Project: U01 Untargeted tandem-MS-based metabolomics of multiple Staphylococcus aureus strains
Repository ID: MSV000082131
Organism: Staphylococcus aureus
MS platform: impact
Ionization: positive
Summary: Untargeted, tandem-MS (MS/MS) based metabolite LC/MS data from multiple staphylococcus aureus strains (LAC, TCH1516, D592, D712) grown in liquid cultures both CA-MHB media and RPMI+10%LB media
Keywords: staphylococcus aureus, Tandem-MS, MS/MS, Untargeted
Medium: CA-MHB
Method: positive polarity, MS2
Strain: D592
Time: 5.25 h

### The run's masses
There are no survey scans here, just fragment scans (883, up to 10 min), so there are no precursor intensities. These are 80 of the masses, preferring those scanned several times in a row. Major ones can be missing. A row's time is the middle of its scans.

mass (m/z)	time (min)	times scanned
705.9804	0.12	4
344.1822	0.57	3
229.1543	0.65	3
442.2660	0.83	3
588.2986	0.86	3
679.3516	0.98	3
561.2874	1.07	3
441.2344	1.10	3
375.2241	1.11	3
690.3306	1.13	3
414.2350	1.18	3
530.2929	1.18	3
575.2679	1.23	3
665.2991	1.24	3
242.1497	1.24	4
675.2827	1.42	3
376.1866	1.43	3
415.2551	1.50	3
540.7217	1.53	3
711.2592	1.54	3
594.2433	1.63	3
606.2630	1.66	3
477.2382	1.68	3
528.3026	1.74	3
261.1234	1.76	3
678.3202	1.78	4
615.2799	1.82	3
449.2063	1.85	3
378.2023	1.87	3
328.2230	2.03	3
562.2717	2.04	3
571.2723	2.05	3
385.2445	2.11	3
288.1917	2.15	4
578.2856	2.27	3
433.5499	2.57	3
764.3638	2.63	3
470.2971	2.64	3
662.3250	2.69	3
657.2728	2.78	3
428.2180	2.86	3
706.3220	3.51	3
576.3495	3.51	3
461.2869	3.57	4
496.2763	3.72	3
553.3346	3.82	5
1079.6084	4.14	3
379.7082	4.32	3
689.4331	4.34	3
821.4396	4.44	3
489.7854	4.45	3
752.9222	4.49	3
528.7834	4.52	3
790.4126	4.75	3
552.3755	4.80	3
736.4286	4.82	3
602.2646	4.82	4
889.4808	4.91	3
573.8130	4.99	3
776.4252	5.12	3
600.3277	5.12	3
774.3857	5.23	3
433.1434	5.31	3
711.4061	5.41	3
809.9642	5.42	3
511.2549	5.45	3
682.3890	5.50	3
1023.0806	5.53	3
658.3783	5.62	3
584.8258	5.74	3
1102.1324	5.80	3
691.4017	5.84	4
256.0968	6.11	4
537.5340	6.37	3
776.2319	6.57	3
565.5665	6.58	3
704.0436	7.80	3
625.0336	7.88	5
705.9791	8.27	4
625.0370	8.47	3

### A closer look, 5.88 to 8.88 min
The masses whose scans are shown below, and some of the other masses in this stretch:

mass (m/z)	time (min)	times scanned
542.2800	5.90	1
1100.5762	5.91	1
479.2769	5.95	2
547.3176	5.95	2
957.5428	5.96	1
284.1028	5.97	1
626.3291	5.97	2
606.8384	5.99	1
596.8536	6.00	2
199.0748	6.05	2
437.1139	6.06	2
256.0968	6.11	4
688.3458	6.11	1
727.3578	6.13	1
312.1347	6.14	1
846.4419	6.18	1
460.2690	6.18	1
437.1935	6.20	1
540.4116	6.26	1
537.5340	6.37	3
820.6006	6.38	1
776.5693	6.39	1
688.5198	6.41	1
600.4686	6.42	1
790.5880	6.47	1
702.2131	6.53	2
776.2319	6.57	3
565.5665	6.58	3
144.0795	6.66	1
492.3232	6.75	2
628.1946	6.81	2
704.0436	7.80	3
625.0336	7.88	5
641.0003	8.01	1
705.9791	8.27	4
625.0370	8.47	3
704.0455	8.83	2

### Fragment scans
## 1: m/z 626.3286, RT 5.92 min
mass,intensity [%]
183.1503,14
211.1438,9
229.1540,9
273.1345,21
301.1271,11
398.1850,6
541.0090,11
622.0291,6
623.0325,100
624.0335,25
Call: C31H44N7O7+; most likely C31H43N7O7 as [M+H]+. No structure assigned. Some main peaks are unassigned, so the spectrum may be mixed.

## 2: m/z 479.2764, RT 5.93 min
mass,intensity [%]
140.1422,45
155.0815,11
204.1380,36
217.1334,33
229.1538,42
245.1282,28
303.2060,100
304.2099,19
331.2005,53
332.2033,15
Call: Small ions: 140.1422 C9H18N+. Formula: undetermined. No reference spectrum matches.

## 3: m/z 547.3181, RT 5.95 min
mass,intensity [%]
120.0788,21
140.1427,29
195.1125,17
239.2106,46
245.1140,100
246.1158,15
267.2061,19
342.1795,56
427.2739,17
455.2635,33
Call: Small ions: 140.1427 C9H18N+. Formula: undetermined. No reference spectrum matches.

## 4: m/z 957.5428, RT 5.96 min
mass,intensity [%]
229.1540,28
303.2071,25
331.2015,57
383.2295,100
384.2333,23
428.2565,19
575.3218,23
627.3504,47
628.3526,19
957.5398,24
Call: C51H73N8O10+; most likely C51H72N8O10 as [M+H]+. No structure assigned. A better scan would help confirm this. (p = 0.76).
Peak formulas, by exact mass:
- 957.5398 = precursor
- 229.1540 = C11H21N2O3+

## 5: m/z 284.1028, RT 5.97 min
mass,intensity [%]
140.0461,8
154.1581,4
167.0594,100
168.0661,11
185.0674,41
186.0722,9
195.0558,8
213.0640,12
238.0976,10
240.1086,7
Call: [M+H]+ of C15H13N3O3; best candidate, uncertain: 2-(9H-pyrido[3,4-b]indole-3-carbonylamino)propanoic acid, CC(NC(=O)c1cc2c(cn1)[nH]c1ccccc12)C(=O)O. (p = 0.51). Likely class: Indoles and derivatives.
Ranked candidates for C15H13N3O3 [M+H]+:
- 2-(9H-pyrido[3,4-b]indole-3-carbonylamino)propanoic acid, CC(NC(=O)c1cc2c(cn1)[nH]c1ccccc12)C(=O)O: 0.51
- CC(NC(=O)c1nccc2c1[nH]c1ccccc12)C(=O)O (in silico): 0.08
- not listed: 0.41
Peak formulas, by exact mass:
- 238.0976 = C14H12N3O+ loss of CH2O2
- 213.0640 = C12H9N2O2+ loss of C3H5NO
- 195.0558 = C12H7N2O+ loss of C3H7NO2
- 168.0661 = C8H10NO3+ loss of C7H4N2
- 167.0594 = C11H7N2+ loss of C4H7NO3

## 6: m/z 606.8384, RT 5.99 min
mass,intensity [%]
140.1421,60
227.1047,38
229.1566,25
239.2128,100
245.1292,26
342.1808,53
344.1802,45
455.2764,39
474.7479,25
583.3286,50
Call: Small ions: 140.1421 C9H18N+. Formula: undetermined. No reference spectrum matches.

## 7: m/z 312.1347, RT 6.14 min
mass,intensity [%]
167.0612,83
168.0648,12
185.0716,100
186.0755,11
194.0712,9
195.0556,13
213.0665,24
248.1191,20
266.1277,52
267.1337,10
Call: [M+H]+ of C17H17N3O3; best candidate, uncertain: CC(C)C(NC(=O)c1cc2c(cn1)[nH]c1ccccc12)C(=O)O. (p = 0.58).
Ranked candidates for C17H17N3O3 [M+H]+:
- CC(C)C(NC(=O)c1cc2c(cn1)[nH]c1ccccc12)C(=O)O: 0.58
- CC(C)C(NC(=O)c1nccc2c1[nH]c1ccccc12)C(=O)O (in silico): 0.05
- not listed: 0.37
Peak formulas, by exact mass:
- 266.1277 = C16H16N3O+ loss of CH2O2
- 248.1191 = C16H14N3+ loss of CH2O2 + H2O
- 213.0665 = C12H9N2O2+ loss of C5H9NO
- 195.0556 = C12H7N2O+ loss of C5H11NO2
- 194.0712 = C12H8N3+ loss of C5H10O3
- 185.0716 = C11H9N2O+ loss of C6H9NO2

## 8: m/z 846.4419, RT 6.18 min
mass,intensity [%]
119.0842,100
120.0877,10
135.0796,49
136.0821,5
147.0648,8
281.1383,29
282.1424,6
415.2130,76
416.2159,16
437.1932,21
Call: Best ion formula, uncertain: C48H64NO12+. This ion alone may not settle the call. (p = 0.65).
Peak formulas, by exact mass:
- 437.1932 = C26H29O6+
- 281.1383 = C15H21O5+
- 147.0648 = C6H11O4+
- 135.0796 = C9H11O+
- 119.0842 = C9H11+

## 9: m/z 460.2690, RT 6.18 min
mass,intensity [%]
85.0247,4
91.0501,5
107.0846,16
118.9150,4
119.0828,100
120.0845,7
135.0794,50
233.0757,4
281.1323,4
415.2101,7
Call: The ion is C26H38NO6+. A better scan would help confirm this. Some main peaks are unassigned, so the spectrum may be mixed.

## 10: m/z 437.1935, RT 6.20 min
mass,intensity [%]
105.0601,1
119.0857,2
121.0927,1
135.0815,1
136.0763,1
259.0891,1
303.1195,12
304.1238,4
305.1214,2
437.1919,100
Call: C24H30NaO6+; most likely C24H30O6 as [M+Na]+. No structure assigned. A better scan would help confirm this. (p = 0.91).
Ranked candidates for C24H30O6 [M+Na]+:
- Dimethyldibenzylidene sorbitol, Cc1ccc(C2OC3COC(c4ccc(C)c(C)c4)OC3C(C(O)CO)O2)cc1C: 0.21
- CCc1ccc(C2OC3COC(c4ccc(CC)cc4)OC3C(C(O)CO)O2)cc1: 0.05
- Cc1ccc(C2OC3COC(c4ccc(C)cc4C)OC3C(C(O)CO)O2)c(C)c1: 0.04
- Cc1ccc(C2OCC(C3OC(c4ccc(C)c(C)c4)OC3C(O)CO)O2)cc1C: 0.04
- not listed: 0.66
Peak formulas, by exact mass:
- 437.1919 = precursor
- 119.0857 = C9H11+

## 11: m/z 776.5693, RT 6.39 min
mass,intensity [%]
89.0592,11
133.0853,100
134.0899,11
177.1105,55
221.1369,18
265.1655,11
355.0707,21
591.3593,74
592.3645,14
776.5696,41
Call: Best ion formula, uncertain: C38H82NO14+. (p = 0.58).
Ranked candidates for C38H78O14 [M+NH4]+:
- CCCCCCCCCCCCOCCOCCOCCOCCOCCOCCOCCOCCOCCOCCOCCOCCOCCO: 0.22
- not listed: 0.78
Peak formulas, by exact mass:
- 776.5696 = precursor
- 591.3593 = C26H55O14+ loss of C12H27N
- 221.1369 = C10H21O5+
- 177.1105 = C8H17O4+
- 133.0853 = C6H13O3+
- 89.0592 = C4H9O2+

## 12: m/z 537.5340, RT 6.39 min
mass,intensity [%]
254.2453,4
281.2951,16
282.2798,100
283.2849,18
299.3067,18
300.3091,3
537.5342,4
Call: [M+H]+ of C34H68N2O2; a weak lead is N-[2-(hexadecanoylamino)ethyl]hexadecanamide, CCCCCCCCCCCCCCCC(=O)NCCNC(=O)CCCCCCCCCCCCCCC or something close to it. (p = 0.67).
Peak formulas, by exact mass:
- 537.5342 = precursor
- 299.3067 = C18H39N2O+
- 282.2798 = C18H36NO+
- 281.2951 = C18H37N2+

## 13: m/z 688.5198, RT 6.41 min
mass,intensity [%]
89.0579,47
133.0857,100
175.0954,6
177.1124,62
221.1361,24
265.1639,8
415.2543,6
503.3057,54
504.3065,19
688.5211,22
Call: C34H74NO12+; most likely C34H70O12 as [M+NH4]+. No structure assigned. (p = 0.75). Likely class: Organooxygen compounds.
Peak formulas, by exact mass:
- 688.5211 = precursor
- 503.3057 = C22H47O12+ loss of C12H27N
- 415.2543 = C18H39O10+
- 265.1639 = C12H25O6+
- 221.1361 = C10H21O5+
- 177.1124 = C8H17O4+
- 175.0954 = C8H15O4+
- 133.0857 = C6H13O3+
- 89.0579 = C4H9O2+

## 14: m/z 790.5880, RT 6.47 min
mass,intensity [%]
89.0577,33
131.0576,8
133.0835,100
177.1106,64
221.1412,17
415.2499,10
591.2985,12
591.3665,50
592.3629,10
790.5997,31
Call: Best ion formula, uncertain: C39H84NO14+. This spectrum alone may not be enough to confirm it. Some main peaks are unassigned, so the spectrum may be mixed.

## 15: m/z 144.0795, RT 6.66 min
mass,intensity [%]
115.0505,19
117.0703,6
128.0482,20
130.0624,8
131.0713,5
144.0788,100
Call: Best ion formula, uncertain: C10H10N+. (p = 0.64).
Peak formulas, by exact mass:
- 144.0788 = precursor
- 128.0482 = C9H6N+ loss of CH4
- 117.0703 = C9H9+ loss of HCN

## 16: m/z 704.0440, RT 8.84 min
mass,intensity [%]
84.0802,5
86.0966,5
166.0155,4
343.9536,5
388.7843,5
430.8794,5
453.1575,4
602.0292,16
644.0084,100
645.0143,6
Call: Small ions: 86.0966 C5H12N+, 84.0802 C5H10N+. Formula: undetermined. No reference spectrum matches.

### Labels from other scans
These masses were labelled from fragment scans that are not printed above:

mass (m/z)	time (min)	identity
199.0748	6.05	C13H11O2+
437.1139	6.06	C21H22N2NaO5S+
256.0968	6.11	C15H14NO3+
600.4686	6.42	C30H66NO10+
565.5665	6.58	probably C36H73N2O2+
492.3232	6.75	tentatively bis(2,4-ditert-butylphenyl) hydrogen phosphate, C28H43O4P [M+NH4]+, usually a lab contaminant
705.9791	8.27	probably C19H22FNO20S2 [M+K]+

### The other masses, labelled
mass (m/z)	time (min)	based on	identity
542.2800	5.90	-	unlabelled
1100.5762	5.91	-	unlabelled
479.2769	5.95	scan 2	unlabelled
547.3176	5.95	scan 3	unlabelled
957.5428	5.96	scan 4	probably C51H72N8O10 [M+H]+
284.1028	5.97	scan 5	tentatively 2-(9H-pyrido[3,4-b]indole-3-carbonylamino)propanoic acid, C15H13N3O3 [M+H]+
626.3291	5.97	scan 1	probably C31H43N7O7 [M+H]+ (the spectrum may be mixed)
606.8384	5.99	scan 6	unlabelled
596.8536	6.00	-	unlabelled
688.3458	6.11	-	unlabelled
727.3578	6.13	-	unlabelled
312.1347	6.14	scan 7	tentatively CC(C)C(NC(=O)c1cc2c(cn1)[nH]c1ccccc12)C(=O)O, C17H17N3O3 [M+H]+
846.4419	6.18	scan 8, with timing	probably [2M+NH4]+ of the molecule that gives 437.1935 (C24H30O6)
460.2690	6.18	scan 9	probably C26H38NO6+ (the spectrum may be mixed)
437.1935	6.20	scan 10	probably C24H30O6 [M+Na]+
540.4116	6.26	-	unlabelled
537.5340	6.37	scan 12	tentatively N-[2-(hexadecanoylamino)ethyl]hexadecanamide or an isomer, C34H68N2O2 [M+H]+, usually a lab contaminant
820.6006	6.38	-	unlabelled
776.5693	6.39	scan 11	tentatively C38H82NO14+
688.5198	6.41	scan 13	probably C34H70O12 [M+NH4]+
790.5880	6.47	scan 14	tentatively C39H84NO14+ (the spectrum may be mixed)
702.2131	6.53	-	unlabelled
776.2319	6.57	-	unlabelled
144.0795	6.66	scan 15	tentatively C10H10N+
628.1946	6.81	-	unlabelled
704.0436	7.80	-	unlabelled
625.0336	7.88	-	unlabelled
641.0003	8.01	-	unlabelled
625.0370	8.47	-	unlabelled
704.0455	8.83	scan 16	unlabelled

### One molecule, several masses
- At 6.20 min, 2 masses probably come from one molecule, C24H30O6: 437.1935 [M+Na]+ and 846.4419 [2M+NH4]+.